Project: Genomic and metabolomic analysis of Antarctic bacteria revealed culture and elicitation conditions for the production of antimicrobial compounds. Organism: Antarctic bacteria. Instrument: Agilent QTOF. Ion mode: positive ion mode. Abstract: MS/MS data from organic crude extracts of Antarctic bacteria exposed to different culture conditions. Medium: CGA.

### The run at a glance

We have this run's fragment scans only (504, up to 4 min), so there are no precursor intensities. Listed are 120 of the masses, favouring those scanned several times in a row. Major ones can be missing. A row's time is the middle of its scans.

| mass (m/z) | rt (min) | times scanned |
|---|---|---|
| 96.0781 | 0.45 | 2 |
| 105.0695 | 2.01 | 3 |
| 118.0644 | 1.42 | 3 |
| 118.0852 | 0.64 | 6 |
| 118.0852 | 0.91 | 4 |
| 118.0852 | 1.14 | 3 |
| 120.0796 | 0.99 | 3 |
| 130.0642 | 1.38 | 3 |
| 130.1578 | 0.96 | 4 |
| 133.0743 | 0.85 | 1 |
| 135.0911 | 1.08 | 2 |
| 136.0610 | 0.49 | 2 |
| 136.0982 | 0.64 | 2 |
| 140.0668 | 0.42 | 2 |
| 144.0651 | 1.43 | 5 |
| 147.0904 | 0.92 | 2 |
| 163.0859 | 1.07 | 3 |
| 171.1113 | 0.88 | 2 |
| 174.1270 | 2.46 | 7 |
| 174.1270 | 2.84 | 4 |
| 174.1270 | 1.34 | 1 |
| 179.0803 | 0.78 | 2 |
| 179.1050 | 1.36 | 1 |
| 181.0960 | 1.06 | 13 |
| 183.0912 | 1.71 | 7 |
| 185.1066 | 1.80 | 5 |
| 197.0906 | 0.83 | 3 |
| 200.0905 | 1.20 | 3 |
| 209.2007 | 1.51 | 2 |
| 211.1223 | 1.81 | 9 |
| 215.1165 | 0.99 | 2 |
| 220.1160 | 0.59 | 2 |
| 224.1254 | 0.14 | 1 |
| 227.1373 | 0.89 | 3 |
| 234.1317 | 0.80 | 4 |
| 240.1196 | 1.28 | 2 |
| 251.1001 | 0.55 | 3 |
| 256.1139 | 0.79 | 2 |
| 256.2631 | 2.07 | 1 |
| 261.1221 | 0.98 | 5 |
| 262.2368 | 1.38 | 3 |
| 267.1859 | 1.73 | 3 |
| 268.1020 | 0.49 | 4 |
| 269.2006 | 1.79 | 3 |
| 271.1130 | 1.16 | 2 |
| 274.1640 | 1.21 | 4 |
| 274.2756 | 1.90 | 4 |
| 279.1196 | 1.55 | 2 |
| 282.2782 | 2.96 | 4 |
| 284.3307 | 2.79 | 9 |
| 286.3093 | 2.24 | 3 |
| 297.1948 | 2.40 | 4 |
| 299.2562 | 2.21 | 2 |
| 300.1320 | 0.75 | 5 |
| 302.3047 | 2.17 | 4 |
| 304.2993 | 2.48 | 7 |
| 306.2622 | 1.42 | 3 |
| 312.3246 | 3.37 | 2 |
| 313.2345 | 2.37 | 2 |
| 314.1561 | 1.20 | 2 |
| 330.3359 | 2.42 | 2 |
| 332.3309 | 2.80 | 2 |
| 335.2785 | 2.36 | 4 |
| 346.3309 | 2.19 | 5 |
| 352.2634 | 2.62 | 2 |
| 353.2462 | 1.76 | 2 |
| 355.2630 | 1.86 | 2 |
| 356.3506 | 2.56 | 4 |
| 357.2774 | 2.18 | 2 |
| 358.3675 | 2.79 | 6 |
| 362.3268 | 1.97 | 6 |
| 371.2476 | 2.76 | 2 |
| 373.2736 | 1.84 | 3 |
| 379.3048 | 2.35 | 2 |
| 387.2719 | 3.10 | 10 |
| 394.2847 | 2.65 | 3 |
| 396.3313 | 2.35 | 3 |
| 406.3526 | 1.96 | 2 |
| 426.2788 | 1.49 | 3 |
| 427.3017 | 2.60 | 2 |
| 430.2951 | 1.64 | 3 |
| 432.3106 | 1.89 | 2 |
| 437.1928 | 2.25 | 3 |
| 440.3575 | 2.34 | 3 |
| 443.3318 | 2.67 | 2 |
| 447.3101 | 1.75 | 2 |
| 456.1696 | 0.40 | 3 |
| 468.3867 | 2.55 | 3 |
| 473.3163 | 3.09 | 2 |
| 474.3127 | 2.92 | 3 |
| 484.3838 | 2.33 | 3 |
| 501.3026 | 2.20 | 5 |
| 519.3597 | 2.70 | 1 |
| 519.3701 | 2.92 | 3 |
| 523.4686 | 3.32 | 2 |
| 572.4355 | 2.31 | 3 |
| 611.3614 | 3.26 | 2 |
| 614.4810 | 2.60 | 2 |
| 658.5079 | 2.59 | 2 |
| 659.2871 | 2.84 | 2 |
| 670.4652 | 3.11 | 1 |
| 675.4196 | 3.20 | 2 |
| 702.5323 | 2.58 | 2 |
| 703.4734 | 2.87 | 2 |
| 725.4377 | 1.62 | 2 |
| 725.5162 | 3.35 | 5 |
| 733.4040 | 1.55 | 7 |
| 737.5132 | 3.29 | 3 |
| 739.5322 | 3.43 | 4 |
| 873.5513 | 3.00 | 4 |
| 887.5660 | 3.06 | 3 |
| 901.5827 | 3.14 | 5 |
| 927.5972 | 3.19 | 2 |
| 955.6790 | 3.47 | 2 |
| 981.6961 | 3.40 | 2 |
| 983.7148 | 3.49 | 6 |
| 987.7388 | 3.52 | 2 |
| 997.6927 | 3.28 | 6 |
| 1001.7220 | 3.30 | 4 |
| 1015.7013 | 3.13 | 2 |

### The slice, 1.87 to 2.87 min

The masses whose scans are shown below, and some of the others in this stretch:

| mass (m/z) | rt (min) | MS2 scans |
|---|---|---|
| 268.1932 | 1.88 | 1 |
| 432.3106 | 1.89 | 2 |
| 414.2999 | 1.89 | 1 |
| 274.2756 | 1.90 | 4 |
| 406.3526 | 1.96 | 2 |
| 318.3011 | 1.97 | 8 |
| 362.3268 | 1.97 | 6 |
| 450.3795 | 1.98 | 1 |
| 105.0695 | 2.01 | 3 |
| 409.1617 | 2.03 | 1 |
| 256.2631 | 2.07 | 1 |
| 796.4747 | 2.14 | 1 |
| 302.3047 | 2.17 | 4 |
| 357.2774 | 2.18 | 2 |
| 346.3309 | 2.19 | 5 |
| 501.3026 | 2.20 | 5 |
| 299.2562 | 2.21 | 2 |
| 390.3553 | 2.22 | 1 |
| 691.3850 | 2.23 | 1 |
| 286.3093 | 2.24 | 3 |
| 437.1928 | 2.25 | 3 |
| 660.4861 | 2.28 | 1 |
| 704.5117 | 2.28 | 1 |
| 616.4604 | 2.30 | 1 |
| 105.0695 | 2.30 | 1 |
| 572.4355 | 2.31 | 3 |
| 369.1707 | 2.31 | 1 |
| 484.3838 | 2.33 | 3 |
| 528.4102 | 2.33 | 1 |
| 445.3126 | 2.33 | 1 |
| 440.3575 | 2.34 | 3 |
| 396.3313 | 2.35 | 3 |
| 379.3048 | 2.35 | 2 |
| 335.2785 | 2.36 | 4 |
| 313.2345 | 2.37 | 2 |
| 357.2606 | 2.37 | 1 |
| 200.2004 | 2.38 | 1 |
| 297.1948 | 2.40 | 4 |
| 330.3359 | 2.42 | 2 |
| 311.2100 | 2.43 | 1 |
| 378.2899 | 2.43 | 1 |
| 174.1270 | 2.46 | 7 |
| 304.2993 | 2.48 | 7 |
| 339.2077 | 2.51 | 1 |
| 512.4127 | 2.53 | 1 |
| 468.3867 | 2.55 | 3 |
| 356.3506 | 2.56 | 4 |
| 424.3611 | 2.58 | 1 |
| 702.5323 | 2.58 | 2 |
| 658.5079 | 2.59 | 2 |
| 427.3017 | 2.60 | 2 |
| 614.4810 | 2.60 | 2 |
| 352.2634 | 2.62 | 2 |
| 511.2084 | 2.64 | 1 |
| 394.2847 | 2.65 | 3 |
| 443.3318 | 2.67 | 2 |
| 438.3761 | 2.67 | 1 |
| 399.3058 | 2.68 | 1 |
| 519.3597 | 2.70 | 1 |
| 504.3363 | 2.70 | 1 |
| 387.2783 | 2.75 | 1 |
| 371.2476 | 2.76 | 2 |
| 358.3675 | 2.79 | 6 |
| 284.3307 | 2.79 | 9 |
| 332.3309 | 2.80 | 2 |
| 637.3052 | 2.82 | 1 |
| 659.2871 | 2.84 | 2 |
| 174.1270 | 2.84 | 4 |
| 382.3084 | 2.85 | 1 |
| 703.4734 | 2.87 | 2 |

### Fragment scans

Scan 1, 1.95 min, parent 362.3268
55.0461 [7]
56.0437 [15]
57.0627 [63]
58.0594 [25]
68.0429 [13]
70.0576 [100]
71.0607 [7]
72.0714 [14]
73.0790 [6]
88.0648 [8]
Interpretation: Ion formula probably C20H44NO4+. A better scan would help confirm this. Some main peaks are unassigned, so the spectrum may be mixed.

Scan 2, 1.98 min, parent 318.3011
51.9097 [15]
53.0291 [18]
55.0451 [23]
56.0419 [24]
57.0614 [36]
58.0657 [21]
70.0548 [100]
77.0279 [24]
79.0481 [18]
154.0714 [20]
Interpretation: Ion formula probably C18H40NO3+. A better scan would help confirm this. Some main peaks are unassigned, so the spectrum may be mixed.

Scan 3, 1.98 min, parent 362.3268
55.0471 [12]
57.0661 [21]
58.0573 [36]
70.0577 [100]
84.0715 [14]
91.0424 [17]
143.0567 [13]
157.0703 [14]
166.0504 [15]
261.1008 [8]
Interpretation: The ion is C20H44NO4+. A better scan would help confirm this. Some main peaks are unassigned, so the spectrum may be mixed.

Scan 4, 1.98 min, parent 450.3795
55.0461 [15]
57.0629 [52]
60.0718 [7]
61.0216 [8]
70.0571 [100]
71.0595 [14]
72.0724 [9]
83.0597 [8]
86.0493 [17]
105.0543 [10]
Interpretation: Low-mass fragments fit 105.0543 C4H9O3+. No formula scored well. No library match.

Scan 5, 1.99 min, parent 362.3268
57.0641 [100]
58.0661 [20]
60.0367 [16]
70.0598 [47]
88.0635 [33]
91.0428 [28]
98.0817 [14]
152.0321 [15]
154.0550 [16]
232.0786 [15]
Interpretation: Ion formula probably C20H44NO4+. A better scan would help confirm this. Some main peaks are unassigned, so the spectrum may be mixed.

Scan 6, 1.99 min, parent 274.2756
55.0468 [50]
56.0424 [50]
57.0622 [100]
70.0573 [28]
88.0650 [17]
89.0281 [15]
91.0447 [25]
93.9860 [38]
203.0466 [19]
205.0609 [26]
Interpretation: The ion is C16H36NO2+. A better scan would help confirm this. Some main peaks are unassigned, so the spectrum may be mixed.

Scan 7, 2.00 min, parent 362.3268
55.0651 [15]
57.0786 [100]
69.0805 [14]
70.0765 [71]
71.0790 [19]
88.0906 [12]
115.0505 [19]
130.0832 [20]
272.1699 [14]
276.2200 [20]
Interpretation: Ion formula probably C20H44NO4+. A better scan would help confirm this. Some main peaks are unassigned, so the spectrum may be mixed.

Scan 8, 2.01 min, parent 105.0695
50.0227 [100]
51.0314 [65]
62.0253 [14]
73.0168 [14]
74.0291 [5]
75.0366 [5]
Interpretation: Ion formula probably C8H9+. Some main peaks are unassigned, so the spectrum may be mixed.

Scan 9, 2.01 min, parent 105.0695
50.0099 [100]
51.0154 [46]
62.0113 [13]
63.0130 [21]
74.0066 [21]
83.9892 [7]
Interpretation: The ion is C8H9+. Some main peaks are unassigned, so the spectrum may be mixed.

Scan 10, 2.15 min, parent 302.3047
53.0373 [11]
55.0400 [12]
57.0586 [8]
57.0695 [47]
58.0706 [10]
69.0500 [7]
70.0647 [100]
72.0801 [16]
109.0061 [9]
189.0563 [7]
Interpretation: Ion C18H40NO2+, likely [M+H]+ of C18H39NO2; structure open. Likely class: Organonitrogen compounds.
Annotated peaks: m/z 53.0373 C4H5+; m/z 57.0695 C4H9+; m/z 70.0647 C4H8N+; m/z 72.0801 C4H10N+

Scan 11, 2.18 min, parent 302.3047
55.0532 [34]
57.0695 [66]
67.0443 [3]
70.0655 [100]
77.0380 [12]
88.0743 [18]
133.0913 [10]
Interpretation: The ion is C18H40NO2+.
Annotated peaks: m/z 55.0532 C4H7+; m/z 57.0695 C4H9+; m/z 70.0655 C4H8N+; m/z 88.0743 C4H10NO+

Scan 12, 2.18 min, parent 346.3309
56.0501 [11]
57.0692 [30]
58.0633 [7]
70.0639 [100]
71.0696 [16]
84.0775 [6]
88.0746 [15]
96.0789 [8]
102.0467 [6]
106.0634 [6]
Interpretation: Ion C20H44NO3+, likely [M+H]+ of C20H43NO3; structure open.
Chance of each structure for C20H43NO3 [M+H]+: 2-[2-(2-hydroxyethoxy)ethyl-tetradecylamino]ethanol, CCCCCCCCCCCCCCN(CCO)CCOCCO: 0.28; 2-[2-hydroxyethyl(2-tetradecoxyethyl)amino]ethanol, CCCCCCCCCCCCCCOCCN(CCO)CCO: 0.20; not listed: 0.52
Annotated peaks: m/z 56.0501 C3H6N+; m/z 57.0692 C4H9+; m/z 58.0633 C3H8N+; m/z 70.0639 C4H8N+; m/z 88.0746 C4H10NO+; m/z 96.0789 C6H10N+

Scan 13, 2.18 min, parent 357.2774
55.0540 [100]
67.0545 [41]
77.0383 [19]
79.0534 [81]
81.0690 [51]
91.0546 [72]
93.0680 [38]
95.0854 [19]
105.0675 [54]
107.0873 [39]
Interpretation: Ion formula probably C24H37O2+.
Annotated peaks: m/z 55.0540 C4H7+; m/z 67.0545 C5H7+; m/z 77.0383 C6H5+; m/z 79.0534 C6H7+; m/z 81.0690 C6H9+; m/z 91.0546 C7H7+; m/z 93.0680 C7H9+; m/z 95.0854 C7H11+

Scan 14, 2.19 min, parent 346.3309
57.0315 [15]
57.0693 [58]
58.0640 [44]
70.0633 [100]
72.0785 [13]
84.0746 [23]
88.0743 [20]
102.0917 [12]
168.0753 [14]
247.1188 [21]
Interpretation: Ion C20H44NO3+, likely [M+H]+ of C20H43NO3; structure open.
Chance of each structure for C20H43NO3 [M+H]+: 2-[2-(2-hydroxyethoxy)ethyl-tetradecylamino]ethanol, CCCCCCCCCCCCCCN(CCO)CCOCCO: 0.44; 2-[2-hydroxyethyl(2-tetradecoxyethyl)amino]ethanol, CCCCCCCCCCCCCCOCCN(CCO)CCO: 0.25; not listed: 0.31
Annotated peaks: m/z 57.0693 C4H9+; m/z 58.0640 C3H8N+; m/z 70.0633 C4H8N+; m/z 88.0743 C4H10NO+; m/z 102.0917 C5H12NO+

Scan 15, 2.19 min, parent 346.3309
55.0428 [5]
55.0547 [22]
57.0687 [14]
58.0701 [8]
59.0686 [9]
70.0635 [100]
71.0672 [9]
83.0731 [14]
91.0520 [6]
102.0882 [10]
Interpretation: [M+H]+ of C20H43NO3; a weak lead is 2-[2-(2-hydroxyethoxy)ethyl-tetradecylamino]ethanol, CCCCCCCCCCCCCCN(CCO)CCOCCO or something close to it.
Annotated peaks: m/z 55.0547 C4H7+; m/z 57.0687 C4H9+; m/z 70.0635 C4H8N+

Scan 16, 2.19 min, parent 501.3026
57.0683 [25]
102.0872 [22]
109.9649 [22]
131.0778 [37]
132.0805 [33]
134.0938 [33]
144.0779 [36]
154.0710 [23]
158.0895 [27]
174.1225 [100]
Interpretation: Low-mass fragments fit 132.0805 C9H10N+, 57.0683 C4H9+. No formula scored well. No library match.

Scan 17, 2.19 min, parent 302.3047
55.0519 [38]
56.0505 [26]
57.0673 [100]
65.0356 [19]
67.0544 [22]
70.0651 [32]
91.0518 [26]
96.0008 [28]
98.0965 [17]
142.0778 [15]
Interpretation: Ion formula probably C18H40NO2+. Some main peaks are unassigned, so the spectrum may be mixed.

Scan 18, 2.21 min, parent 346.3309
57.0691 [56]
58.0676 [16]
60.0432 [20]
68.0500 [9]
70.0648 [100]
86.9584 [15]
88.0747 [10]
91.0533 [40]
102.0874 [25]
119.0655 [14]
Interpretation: Ion C20H44NO3+, likely [M+H]+ of C20H43NO3; structure open.
Chance of each structure for C20H43NO3 [M+H]+: 2-[2-(2-hydroxyethoxy)ethyl-tetradecylamino]ethanol, CCCCCCCCCCCCCCN(CCO)CCOCCO: 0.43; 2-[2-hydroxyethyl(2-tetradecoxyethyl)amino]ethanol, CCCCCCCCCCCCCCOCCN(CCO)CCO: 0.13; not listed: 0.44
Annotated peaks: m/z 57.0691 C4H9+; m/z 60.0432 C2H6NO+; m/z 68.0500 C4H6N+; m/z 70.0648 C4H8N+; m/z 88.0747 C4H10NO+; m/z 91.0533 C7H7+

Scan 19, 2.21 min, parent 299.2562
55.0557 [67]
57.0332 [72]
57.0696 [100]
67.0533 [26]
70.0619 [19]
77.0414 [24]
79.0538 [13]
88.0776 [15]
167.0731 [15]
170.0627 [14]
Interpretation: Ion C18H35O3+, likely [M+H]+ of C18H34O3; structure open.
Annotated peaks: m/z 55.0557 C4H7+; m/z 57.0332 C3H5O+; m/z 57.0696 C4H9+; m/z 67.0533 C5H7+; m/z 79.0538 C6H7+

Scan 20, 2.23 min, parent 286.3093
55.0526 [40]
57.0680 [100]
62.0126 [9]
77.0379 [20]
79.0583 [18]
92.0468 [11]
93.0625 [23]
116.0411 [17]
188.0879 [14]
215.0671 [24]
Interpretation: Ion formula probably C18H40NO+. Some main peaks are unassigned, so the spectrum may be mixed.

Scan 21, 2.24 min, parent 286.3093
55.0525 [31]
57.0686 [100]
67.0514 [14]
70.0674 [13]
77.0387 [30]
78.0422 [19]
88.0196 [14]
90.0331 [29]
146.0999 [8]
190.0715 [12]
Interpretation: Ion formula probably C18H40NO+.

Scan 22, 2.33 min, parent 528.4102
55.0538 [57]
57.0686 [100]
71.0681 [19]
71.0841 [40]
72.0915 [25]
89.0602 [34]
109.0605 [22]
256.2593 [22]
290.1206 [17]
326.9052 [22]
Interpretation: Likely CCCCCCCCCCOCCOCCOCCOCCOCCOCCOCCOCCO or a close isomer (C26H54O9, [M+NH4]+).
Annotated peaks: m/z 55.0538 C4H7+; m/z 57.0686 C4H9+; m/z 71.0841 C5H11+; m/z 89.0602 C4H9O2+

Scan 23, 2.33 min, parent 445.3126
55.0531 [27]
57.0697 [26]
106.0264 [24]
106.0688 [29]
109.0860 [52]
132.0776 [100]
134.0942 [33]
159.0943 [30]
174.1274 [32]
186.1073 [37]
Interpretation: [M+Na]+ of C22H46O7; a weak lead is CCCCCCCCCCOCCOCCOCCOCCOCCOCCO or something close to it. Another ion of the same compound would help confirm this.
Annotated peaks: m/z 55.0531 C4H7+; m/z 57.0697 C4H9+

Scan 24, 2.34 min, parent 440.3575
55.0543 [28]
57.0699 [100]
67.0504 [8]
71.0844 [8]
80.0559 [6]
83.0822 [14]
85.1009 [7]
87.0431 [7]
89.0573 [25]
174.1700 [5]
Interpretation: Appears at about the same time as scan 23, and the two masses fit one molecule, C22H46O7, as [M+Na]+ there and [M+NH4]+ here. That would make the ion C22H50NO7+.
Chance of each structure for C22H46O7 [M+NH4]+: CCCCCCCCCCOCCOCCOCCOCCOCCOCCO: 0.50; not listed: 0.50
Annotated peaks: m/z 55.0543 C4H7+; m/z 57.0699 C4H9+; m/z 71.0844 C5H11+; m/z 85.1009 C6H13+; m/z 87.0431 C4H7O2+

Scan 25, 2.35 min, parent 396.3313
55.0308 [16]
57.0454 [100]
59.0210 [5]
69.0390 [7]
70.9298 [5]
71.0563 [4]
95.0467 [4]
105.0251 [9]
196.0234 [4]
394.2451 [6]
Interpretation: Ion formula probably C20H46NO6+. A better scan would help confirm this. Some main peaks are unassigned, so the spectrum may be mixed.

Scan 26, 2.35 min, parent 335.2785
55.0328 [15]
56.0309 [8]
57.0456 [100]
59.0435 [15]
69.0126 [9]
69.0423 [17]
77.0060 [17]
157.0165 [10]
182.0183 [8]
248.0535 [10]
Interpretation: Ion formula probably C18H39O5+. A better scan would help confirm this. Some main peaks are unassigned, so the spectrum may be mixed.

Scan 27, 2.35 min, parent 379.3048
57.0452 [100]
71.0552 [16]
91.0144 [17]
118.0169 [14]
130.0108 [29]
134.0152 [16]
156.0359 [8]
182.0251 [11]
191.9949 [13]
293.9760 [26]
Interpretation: Ion formula probably C20H43O6+. A better scan would help confirm this. Some main peaks are unassigned, so the spectrum may be mixed.

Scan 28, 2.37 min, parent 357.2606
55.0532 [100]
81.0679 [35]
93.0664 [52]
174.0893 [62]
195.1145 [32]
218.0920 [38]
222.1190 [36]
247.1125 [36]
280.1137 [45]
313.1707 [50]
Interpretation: Low-mass fragments fit 55.0532 C4H7+. No formula scored well. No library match.

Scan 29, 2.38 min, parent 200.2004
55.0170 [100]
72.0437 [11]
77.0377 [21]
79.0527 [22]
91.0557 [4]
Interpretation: Ion formula probably C12H26NO+.
Chance of each structure for C12H25NO [M+H]+: N,N-Dimethyldecanamide, CCCCCCCCCC(=O)N(C)C: 0.11; not listed: 0.89
Annotated peaks: m/z 55.0170 C3H3O+; m/z 72.0437 C3H6NO+; m/z 79.0527 C6H7+

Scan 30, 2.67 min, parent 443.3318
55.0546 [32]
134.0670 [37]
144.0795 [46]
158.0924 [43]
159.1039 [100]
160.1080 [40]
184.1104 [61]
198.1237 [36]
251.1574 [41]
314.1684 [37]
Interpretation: The ion is C23H48NaO6+. Another ion of the same compound would help confirm this.

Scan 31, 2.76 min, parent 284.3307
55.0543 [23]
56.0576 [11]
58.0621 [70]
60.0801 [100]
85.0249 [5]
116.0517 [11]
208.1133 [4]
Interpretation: [M]+ of C19H42N; a weak lead is cetrimonium, CCCCCCCCCCCCCCCC[N+](C)(C)C or something close to it. A better scan would help confirm this.
Annotated peaks: m/z 55.0543 C4H7+; m/z 60.0801 C3H10N+

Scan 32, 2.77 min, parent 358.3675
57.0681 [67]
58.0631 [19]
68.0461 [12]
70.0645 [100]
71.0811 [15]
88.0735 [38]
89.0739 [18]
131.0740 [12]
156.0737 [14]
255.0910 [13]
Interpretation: The ion is C22H48NO2+. A better scan would help confirm this.
Annotated peaks: m/z 57.0681 C4H9+

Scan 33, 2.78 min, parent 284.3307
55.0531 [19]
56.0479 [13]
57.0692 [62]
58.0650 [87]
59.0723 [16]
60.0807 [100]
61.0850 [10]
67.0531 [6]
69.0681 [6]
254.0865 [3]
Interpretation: Likely cetrimonium, CCCCCCCCCCCCCCCC[N+](C)(C)C or a close isomer (C19H42N, [M]+).
Annotated peaks: m/z 55.0531 C4H7+; m/z 57.0692 C4H9+; m/z 58.0650 C3H8N+; m/z 60.0807 C3H10N+; m/z 69.0681 C5H9+

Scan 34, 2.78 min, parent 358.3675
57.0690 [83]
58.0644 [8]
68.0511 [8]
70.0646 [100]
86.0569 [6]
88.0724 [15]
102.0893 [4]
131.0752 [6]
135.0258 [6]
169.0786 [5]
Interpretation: The ion is C22H48NO2+. A better scan would help confirm this.
Annotated peaks: m/z 57.0690 C4H9+

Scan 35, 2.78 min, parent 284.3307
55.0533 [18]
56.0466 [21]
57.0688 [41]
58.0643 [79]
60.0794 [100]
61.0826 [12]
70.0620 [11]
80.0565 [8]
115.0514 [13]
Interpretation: Likely cetrimonium, CCCCCCCCCCCCCCCC[N+](C)(C)C or a close isomer (C19H42N, [M]+).
Annotated peaks: m/z 55.0533 C4H7+; m/z 57.0688 C4H9+; m/z 58.0643 C3H8N+; m/z 60.0794 C3H10N+

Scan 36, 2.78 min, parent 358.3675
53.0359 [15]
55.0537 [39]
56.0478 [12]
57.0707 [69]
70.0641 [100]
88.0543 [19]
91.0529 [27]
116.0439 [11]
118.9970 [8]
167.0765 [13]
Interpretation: [M+H]+ of C22H47NO2; a weak lead is Stearyldiethanolamine, CCCCCCCCCCCCCCCCCCN(CCO)CCO or something close to it.
Annotated peaks: m/z 55.0537 C4H7+; m/z 56.0478 C3H6N+; m/z 57.0707 C4H9+; m/z 70.0641 C4H8N+

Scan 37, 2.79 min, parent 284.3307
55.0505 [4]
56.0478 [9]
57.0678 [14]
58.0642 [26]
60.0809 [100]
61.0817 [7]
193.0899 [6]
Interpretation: Likely cetrimonium, CCCCCCCCCCCCCCCC[N+](C)(C)C or a close isomer (C19H42N, [M]+). Likely class: Organonitrogen compounds.
Annotated peaks: m/z 58.0642 C3H8N+; m/z 60.0809 C3H10N+

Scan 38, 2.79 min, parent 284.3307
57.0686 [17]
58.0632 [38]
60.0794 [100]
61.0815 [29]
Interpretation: Likely cetrimonium, CCCCCCCCCCCCCCCC[N+](C)(C)C or a close isomer (C19H42N, [M]+). Likely class: Organonitrogen compounds.
Annotated peaks: m/z 57.0686 C4H9+; m/z 60.0794 C3H10N+

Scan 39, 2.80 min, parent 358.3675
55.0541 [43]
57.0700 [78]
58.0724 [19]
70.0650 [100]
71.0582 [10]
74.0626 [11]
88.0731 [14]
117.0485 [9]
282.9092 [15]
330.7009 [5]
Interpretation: Ion formula probably C22H48NO2+. A better scan would help confirm this.
Annotated peaks: m/z 55.0541 C4H7+; m/z 57.0700 C4H9+; m/z 70.0650 C4H8N+

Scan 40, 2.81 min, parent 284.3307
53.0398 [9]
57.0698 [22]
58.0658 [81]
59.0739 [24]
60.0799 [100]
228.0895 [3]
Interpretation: Likely cetrimonium, CCCCCCCCCCCCCCCC[N+](C)(C)C or a close isomer (C19H42N, [M]+).
Annotated peaks: m/z 57.0698 C4H9+; m/z 58.0658 C3H8N+; m/z 60.0799 C3H10N+

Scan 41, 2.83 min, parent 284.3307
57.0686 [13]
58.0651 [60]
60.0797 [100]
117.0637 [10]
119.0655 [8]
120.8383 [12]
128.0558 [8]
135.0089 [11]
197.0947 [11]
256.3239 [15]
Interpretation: [M]+ of C19H42N; a weak lead is cetrimonium, CCCCCCCCCCCCCCCC[N+](C)(C)C or something close to it. A better scan would help confirm this.
Annotated peaks: m/z 57.0686 C4H9+; m/z 58.0651 C3H8N+; m/z 60.0797 C3H10N+

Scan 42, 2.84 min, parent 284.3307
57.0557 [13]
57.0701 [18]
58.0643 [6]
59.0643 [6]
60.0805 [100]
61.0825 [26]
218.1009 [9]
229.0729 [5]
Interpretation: Likely cetrimonium, CCCCCCCCCCCCCCCC[N+](C)(C)C or a close isomer (C19H42N, [M]+).
Annotated peaks: m/z 57.0701 C4H9+; m/z 58.0643 C3H8N+; m/z 60.0805 C3H10N+

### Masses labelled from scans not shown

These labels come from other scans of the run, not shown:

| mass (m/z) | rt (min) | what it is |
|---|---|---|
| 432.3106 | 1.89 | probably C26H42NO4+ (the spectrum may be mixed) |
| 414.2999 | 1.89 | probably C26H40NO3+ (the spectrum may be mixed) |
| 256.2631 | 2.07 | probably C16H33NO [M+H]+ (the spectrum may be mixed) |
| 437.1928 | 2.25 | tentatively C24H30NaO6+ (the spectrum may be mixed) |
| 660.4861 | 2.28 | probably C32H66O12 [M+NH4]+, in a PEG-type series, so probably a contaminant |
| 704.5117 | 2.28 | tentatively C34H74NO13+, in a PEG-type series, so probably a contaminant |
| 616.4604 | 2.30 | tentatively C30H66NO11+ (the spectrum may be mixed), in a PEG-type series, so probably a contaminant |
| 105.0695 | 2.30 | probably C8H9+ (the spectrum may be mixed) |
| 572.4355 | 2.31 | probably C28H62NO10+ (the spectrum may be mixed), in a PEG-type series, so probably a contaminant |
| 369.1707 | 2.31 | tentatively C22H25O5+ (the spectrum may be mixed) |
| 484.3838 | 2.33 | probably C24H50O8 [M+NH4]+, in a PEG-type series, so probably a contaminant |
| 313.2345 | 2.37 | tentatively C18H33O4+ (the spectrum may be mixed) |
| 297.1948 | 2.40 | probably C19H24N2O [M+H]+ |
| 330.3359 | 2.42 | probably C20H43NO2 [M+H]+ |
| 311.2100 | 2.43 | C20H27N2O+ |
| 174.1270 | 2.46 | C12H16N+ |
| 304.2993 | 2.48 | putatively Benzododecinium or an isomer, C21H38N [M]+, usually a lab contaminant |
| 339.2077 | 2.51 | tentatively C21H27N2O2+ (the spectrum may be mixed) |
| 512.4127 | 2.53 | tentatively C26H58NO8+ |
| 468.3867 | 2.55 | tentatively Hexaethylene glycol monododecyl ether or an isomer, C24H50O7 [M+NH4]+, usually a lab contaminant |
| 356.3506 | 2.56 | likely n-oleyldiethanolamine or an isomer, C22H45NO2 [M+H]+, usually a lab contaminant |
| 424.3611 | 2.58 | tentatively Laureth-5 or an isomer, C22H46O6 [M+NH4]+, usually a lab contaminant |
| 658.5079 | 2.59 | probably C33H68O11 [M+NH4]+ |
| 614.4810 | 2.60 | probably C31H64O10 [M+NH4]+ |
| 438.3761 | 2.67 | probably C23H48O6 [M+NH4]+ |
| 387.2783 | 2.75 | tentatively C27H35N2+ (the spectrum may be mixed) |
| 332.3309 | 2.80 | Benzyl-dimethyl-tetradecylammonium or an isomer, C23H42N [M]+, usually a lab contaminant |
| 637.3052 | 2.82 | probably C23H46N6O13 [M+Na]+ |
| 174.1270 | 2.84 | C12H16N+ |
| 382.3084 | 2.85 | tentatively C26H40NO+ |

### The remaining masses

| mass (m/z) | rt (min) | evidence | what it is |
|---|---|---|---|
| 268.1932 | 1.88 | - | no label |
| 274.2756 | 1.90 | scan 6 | probably C16H36NO2+ (the spectrum may be mixed) |
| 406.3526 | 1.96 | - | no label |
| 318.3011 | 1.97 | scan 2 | tentatively C18H40NO3+ (the spectrum may be mixed) |
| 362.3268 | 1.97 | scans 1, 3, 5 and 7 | tentatively C20H44NO4+ (the spectrum may be mixed) |
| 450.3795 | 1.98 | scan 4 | no label |
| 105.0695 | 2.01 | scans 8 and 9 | tentatively C8H9+ (the spectrum may be mixed) |
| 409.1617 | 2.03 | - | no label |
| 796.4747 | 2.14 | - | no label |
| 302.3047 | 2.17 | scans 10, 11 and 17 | probably C18H39NO2 [M+H]+ |
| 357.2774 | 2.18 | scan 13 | tentatively C24H37O2+ |
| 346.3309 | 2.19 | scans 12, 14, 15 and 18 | tentatively 2-[2-(2-hydroxyethoxy)ethyl-tetradecylamino]ethanol or an isomer, C20H43NO3 [M+H]+, usually a lab contaminant |
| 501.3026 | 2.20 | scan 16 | no label |
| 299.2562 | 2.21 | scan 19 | probably C18H34O3 [M+H]+ |
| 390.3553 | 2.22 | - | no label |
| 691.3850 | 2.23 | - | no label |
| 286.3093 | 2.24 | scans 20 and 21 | tentatively C18H40NO+ (the spectrum may be mixed) |
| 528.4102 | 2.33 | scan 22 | likely CCCCCCCCCCOCCOCCOCCOCCOCCOCCOCCOCCO or an isomer, C26H54O9 [M+NH4]+, usually a lab contaminant |
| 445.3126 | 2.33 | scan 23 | tentatively CCCCCCCCCCOCCOCCOCCOCCOCCOCCO or an isomer, C22H46O7 [M+Na]+, usually a lab contaminant |
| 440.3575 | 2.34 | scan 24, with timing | probably [M+NH4]+ of the molecule that gives 445.3126 (tentatively CCCCCCCCCCOCCOCCOCCOCCOCCOCCO or an isomer), usually a lab contaminant |
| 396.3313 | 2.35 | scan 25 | tentatively C20H46NO6+ (the spectrum may be mixed), in a PEG-type series, so probably a contaminant |
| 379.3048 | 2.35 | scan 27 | tentatively C20H43O6+ (the spectrum may be mixed) |
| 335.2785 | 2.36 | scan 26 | tentatively C18H39O5+ (the spectrum may be mixed) |
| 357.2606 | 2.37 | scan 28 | no label |
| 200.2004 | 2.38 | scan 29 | tentatively C12H26NO+ |
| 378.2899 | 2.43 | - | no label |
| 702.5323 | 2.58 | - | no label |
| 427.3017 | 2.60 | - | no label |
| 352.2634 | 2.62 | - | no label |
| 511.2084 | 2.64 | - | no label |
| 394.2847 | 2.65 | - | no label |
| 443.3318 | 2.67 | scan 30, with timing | probably [M+Na]+ of the molecule that gives 438.3761 (C23H48O6) |
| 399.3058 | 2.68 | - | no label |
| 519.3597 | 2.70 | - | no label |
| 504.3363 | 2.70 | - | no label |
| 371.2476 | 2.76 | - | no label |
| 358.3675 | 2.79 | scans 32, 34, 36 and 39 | tentatively Stearyldiethanolamine or an isomer, C22H47NO2 [M+H]+, usually a lab contaminant |
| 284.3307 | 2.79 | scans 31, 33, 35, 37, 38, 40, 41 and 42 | likely cetrimonium or an isomer, C19H42N [M]+, usually a lab contaminant |
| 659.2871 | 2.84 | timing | probably [M+2Na-H]+ of the molecule that gives 637.3052 (C23H46N6O13) |
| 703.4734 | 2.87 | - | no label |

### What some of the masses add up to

- At 2.33 min, 2 masses probably come from one molecule, tentatively CCCCCCCCCCOCCOCCOCCOCCOCCOCCO or an isomer (C22H46O7), usually a lab contaminant: 445.3126 [M+Na]+ and 440.3575 [M+NH4]+.
- At 2.67 min, 2 masses probably come from one molecule, C23H48O6: 438.3761 [M+NH4]+ and 443.3318 [M+Na]+.
- At 2.82 min, 2 masses probably come from one molecule, C23H46N6O13: 637.3052 [M+Na]+ and 659.2871 [M+2Na-H]+.